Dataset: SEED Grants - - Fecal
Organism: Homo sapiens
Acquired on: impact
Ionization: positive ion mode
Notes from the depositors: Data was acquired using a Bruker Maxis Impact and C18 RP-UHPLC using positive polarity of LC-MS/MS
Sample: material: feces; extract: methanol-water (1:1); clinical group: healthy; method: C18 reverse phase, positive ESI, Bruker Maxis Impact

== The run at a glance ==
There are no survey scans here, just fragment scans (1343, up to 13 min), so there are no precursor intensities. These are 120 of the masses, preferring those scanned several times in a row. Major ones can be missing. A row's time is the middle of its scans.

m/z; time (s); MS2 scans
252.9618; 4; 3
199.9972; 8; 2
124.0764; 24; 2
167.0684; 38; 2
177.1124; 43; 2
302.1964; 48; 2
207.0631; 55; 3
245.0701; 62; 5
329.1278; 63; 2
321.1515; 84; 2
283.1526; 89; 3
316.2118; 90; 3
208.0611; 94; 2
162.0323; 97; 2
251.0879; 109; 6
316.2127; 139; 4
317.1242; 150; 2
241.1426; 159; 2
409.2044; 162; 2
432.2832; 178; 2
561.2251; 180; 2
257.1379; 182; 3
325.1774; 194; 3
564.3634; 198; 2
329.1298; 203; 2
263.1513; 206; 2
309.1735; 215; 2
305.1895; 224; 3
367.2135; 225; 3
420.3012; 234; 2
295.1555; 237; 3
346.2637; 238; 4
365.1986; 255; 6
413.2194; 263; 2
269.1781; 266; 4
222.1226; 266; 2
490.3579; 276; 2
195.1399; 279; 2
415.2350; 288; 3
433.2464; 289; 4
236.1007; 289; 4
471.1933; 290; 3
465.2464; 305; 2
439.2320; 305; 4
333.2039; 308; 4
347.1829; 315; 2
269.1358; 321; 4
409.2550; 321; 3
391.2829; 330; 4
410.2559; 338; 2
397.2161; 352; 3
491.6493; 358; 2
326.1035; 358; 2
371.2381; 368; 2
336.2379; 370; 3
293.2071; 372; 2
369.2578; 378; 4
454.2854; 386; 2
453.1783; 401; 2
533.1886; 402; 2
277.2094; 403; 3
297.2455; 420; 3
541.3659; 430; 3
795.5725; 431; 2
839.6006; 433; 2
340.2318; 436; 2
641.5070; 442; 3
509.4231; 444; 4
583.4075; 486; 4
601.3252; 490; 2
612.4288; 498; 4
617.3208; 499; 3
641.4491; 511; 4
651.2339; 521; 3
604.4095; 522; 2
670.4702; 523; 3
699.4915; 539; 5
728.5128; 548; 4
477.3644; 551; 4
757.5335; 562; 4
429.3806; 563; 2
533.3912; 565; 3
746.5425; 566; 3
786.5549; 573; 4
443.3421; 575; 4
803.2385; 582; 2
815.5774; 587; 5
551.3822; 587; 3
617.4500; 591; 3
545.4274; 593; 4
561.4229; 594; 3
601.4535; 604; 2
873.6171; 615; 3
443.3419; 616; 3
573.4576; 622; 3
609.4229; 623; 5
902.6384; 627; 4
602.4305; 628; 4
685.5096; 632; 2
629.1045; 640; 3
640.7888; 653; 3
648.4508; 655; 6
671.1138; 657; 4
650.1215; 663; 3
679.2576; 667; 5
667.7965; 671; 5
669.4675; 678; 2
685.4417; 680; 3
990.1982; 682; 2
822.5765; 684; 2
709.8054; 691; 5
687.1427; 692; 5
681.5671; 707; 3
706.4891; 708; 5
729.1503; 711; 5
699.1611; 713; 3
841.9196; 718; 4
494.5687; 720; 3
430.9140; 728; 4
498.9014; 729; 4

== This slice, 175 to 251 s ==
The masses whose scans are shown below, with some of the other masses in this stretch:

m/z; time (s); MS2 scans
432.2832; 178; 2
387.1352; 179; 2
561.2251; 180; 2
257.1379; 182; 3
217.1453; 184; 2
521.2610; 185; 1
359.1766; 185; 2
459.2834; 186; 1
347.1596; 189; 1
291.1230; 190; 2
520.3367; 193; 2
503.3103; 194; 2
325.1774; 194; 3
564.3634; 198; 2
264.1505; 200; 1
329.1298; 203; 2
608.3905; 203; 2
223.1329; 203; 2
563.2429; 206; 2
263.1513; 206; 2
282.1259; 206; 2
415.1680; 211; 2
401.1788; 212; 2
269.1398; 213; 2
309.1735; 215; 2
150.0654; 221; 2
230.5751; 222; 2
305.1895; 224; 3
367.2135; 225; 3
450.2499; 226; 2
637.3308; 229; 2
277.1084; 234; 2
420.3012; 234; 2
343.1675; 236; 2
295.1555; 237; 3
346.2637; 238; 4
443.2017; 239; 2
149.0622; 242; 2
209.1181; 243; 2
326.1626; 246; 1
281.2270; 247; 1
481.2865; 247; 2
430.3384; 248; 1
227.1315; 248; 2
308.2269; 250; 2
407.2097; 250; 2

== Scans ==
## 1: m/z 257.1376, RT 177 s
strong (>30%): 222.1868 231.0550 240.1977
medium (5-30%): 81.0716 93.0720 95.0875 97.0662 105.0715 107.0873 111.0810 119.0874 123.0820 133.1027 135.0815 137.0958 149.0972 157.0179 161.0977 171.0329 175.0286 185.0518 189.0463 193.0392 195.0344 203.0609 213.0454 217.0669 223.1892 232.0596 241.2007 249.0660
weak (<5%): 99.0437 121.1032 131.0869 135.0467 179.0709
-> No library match. Formula: undetermined. Fragments with one fitting formula: 107.0873 C8H11+, 95.0875 C7H11+, 81.0716 C6H9+.

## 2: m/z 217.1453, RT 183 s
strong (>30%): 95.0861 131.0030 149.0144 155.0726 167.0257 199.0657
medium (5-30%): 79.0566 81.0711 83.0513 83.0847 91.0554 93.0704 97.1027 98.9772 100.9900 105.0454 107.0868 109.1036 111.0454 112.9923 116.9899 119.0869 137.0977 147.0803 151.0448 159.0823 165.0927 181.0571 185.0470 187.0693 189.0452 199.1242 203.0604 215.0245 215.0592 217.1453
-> Ion formula probably C11H21O4+. Some main peaks are unassigned, so the spectrum may be mixed.

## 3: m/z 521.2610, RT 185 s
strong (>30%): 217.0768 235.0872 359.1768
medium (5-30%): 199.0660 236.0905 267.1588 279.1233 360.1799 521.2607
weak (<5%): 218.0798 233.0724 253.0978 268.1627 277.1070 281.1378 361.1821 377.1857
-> Ion formula probably C22H42NaO12+. This ion alone may not settle the call. Some main peaks are unassigned, so the spectrum may be mixed.

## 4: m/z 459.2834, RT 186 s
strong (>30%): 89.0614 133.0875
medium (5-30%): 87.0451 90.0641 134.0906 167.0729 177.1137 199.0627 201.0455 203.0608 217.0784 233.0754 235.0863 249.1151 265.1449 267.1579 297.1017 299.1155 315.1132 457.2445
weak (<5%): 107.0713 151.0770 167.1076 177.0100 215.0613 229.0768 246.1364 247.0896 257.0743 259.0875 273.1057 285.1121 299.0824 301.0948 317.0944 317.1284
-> [M+H]+ of C20H42O11, probably decaethylene glycol, OCCOCCOCCOCCOCCOCCOCCOCCOCCOCCO. A better scan would help confirm this. (p = 0.78).
Ranked candidates for C20H42O11 [M+H]+:
- decaethylene glycol, OCCOCCOCCOCCOCCOCCOCCOCCOCCOCCO, p=0.78
- other, p=0.22
Peak assignments:
- m/z 87.0451 C4H7O2+
- m/z 89.0614 C4H9O2+ (*CCOCCO)
- m/z 107.0713 C4H11O3+ (*OCCOCCO)
- m/z 133.0875 C6H13O3+ (*CCOCCOCCO)
- m/z 167.1076 C10H15O2+
- m/z 177.1137 C8H17O4+ (*CCOCCOCCOCCO)
- m/z 199.0627 C9H11O5+
- m/z 249.1151 C14H17O4+

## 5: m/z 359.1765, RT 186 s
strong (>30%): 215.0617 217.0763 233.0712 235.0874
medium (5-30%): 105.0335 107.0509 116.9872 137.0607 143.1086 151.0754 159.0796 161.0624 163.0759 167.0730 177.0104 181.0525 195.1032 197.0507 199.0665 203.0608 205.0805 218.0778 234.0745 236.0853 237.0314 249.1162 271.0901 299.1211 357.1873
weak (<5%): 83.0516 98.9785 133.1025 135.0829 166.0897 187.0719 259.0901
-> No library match. Tentative formulas, best first: C20H24FN2O3+, score 0.14. Fragments with one fitting formula: 143.1086 C8H15O2+.

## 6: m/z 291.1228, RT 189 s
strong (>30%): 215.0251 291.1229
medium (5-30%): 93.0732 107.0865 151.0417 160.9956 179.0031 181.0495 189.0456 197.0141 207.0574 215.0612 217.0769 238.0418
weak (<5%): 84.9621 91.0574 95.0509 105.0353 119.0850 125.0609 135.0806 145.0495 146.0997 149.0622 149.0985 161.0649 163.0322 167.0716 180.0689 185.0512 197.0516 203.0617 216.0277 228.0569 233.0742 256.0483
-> Ion formula probably C14H20NaO5+. A better scan would help confirm this.

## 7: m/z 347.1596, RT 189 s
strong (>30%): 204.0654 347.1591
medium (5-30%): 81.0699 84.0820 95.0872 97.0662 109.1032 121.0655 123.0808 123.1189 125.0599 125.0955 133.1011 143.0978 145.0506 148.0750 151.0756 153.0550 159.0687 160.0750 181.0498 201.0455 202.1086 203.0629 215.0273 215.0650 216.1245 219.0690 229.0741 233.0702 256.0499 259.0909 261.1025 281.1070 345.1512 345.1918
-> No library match. Formula: undetermined. Fragments with one fitting formula: 123.1189 C9H15+, 109.1032 C8H13+, 95.0872 C7H11+, 84.0820 C5H10N+.

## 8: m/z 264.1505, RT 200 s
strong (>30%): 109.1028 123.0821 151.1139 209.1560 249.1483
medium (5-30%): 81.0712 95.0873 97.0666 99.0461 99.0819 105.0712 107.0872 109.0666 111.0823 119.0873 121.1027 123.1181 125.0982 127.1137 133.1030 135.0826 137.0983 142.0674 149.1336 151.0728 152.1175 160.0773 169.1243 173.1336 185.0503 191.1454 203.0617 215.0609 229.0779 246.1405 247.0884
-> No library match. Formula: undetermined. Fragments with one fitting formula: 149.1336 C11H17+, 127.1137 C8H15O+, 125.0982 C8H13O+, 123.1181 C9H15+, 121.1027 C9H13+, 111.0823 C7H11O+, 109.1028 C8H13+, 107.0872 C8H11+, 99.0461 C5H7O2+, 97.0666 C6H9O+, 95.0873 C7H11+, 81.0712 C6H9+.

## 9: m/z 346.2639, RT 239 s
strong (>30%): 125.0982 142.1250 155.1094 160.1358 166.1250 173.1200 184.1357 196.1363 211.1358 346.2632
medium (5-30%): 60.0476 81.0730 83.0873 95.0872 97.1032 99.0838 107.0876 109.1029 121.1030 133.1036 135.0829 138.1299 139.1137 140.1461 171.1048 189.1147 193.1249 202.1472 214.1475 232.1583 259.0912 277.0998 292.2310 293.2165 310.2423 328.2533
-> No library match. Formula: undetermined. Precursor loses H2O to 328.2533, 2 H2O to 310.2423, 3 H2O to 292.2310. Fragments with one fitting formula: 139.1137 C9H15O+, 138.1299 C9H16N+, 125.0982 C8H13O+, 121.1030 C9H13+, 109.1029 C8H13+, 107.0876 C8H11+, 97.1032 C7H13+, 95.0872 C7H11+, 83.0873 C6H11+.

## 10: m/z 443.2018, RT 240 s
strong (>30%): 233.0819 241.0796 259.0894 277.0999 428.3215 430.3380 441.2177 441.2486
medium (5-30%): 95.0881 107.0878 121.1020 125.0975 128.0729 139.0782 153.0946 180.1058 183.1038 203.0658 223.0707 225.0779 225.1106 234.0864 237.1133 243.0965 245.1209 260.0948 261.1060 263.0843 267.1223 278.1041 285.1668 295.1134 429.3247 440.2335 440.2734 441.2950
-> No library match. Formula: undetermined. Fragments with one fitting formula: 121.1020 C9H13+.

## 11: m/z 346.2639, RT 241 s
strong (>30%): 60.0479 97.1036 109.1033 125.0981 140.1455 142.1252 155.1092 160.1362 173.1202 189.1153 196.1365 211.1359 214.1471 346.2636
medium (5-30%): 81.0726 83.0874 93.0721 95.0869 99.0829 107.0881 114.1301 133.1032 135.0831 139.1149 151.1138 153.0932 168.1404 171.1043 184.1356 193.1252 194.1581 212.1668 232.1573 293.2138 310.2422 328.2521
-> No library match. Formula: undetermined. Precursor loses H2O to 328.2521, 2 H2O to 310.2422. Fragments with one fitting formula: 168.1404 C10H18NO+, 140.1455 C9H18N+, 125.0981 C8H13O+, 109.1033 C8H13+, 95.0869 C7H11+, 83.0874 C6H11+.

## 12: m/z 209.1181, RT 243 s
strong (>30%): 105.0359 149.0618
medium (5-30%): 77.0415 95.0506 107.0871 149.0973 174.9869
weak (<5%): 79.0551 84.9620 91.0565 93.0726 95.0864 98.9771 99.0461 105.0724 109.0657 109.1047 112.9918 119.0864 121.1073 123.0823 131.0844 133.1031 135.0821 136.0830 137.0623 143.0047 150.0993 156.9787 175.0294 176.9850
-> Likely formula C12H16O3 ([M+H]+, ion C12H17O3+). Some main peaks are unassigned, so the spectrum may be mixed.

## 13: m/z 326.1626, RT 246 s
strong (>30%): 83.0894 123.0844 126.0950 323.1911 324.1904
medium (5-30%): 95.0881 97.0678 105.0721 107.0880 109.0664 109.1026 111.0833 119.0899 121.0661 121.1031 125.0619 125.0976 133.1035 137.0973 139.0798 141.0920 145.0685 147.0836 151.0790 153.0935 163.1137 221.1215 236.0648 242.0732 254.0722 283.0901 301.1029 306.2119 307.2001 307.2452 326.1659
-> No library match. Formula: undetermined. Precursor loses C8H13NO5 to 123.0844. Fragments with one fitting formula: 125.0619 C7H9O2+, 121.1031 C9H13+, 109.1026 C8H13+.

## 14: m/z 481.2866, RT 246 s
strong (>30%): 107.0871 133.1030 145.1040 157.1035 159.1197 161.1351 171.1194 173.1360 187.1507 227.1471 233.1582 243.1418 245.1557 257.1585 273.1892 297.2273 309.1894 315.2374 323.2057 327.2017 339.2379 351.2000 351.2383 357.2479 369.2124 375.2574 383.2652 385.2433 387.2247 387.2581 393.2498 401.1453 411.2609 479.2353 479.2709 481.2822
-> Ion formula probably C26H41O8+. A better scan would help confirm this.

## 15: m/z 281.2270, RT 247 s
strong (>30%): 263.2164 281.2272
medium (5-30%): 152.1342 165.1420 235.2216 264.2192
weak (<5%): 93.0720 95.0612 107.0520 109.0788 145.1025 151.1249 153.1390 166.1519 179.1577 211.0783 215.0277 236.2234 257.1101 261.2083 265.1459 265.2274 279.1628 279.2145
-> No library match. Formula: undetermined. Precursor loses H2O to 263.2164, CH2O2 to 235.2216.

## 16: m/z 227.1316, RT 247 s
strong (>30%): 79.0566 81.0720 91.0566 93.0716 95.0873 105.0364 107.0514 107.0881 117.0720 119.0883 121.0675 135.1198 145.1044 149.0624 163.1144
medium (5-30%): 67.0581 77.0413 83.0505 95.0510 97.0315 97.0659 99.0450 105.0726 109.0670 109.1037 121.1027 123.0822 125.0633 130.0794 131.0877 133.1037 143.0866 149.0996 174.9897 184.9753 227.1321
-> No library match. Formula: undetermined. Precursor loses CH2O2 + H2O to 163.1144, C5H8O4 to 95.0873, C6H10O4 to 81.0720. Fragments with one fitting formula: 121.1027 C9H13+, 95.0873 C7H11+, 95.0510 C6H7O+, 93.0716 C7H9+, 81.0720 C6H9+.

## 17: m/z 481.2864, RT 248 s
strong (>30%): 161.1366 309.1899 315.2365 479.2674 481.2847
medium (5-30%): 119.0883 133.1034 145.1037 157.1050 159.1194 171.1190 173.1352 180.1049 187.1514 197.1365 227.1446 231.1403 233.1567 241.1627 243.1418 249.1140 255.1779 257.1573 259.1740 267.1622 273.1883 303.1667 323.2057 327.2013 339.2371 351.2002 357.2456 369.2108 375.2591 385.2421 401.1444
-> Ion formula probably C26H41O8+. A better scan would help confirm this.

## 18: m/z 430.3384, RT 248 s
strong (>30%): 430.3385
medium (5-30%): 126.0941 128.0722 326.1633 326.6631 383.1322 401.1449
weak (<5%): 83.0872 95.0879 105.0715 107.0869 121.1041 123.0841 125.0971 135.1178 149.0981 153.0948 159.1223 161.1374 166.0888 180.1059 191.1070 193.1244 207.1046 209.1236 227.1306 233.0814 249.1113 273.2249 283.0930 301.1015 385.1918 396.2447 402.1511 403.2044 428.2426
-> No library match. Formula: undetermined. Fragments with one fitting formula: 135.1178 C10H15+, 107.0869 C8H11+, 83.0872 C6H11+.

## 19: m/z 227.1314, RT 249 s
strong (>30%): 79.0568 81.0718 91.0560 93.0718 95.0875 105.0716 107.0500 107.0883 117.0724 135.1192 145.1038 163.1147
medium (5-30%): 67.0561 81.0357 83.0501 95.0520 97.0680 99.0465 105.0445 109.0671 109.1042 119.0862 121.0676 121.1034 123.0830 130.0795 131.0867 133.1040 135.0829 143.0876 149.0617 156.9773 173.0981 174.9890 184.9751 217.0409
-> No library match. Formula: undetermined. Precursor loses CH2O2 + H2O to 163.1147, C5H8O4 to 95.0875, C6H10O4 to 81.0718. Fragments with one fitting formula: 95.0875 C7H11+, 93.0718 C7H9+, 81.0718 C6H9+, 67.0561 C5H7+.

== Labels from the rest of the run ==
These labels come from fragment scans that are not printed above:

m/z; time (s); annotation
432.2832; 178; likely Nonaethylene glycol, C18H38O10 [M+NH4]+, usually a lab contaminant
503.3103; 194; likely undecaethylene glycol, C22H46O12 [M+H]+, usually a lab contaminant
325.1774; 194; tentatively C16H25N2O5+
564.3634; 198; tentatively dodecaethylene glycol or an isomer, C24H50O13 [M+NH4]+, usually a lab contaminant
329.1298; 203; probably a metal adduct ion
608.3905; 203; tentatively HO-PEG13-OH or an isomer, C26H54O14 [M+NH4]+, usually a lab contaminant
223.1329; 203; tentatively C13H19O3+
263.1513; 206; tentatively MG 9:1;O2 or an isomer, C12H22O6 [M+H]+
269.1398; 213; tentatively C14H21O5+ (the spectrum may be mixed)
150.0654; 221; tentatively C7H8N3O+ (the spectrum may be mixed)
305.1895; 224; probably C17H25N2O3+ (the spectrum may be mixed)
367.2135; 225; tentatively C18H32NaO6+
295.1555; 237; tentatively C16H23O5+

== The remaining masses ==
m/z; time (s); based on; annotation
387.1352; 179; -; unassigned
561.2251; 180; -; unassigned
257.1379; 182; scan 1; unassigned
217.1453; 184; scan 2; tentatively C11H21O4+ (the spectrum may be mixed)
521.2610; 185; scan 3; tentatively C22H42NaO12+ (the spectrum may be mixed)
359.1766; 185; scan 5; unassigned
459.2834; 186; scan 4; likely decaethylene glycol, C20H42O11 [M+H]+, usually a lab contaminant
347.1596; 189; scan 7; unassigned
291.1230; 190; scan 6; tentatively C14H20NaO5+
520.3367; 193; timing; probably [M+NH4]+ of the molecule that gives 503.3103 (likely undecaethylene glycol), usually a lab contaminant
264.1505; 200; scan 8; unassigned
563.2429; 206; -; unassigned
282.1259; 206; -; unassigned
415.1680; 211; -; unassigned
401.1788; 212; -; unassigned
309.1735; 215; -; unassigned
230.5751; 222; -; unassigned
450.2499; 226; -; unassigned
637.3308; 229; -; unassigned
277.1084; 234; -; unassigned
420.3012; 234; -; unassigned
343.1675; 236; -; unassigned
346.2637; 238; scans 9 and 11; unassigned
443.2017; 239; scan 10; unassigned
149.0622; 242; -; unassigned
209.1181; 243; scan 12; probably C12H16O3 [M+H]+ (the spectrum may be mixed)
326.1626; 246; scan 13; unassigned
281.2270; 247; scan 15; unassigned
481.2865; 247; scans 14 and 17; tentatively C26H41O8+
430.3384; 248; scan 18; unassigned
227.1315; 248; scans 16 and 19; unassigned
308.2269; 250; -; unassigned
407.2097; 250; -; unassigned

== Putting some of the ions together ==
- At 194 s, 2 masses probably come from one molecule, likely undecaethylene glycol (C22H46O12), usually a lab contaminant: 503.3103 [M+H]+ and 520.3367 [M+NH4]+.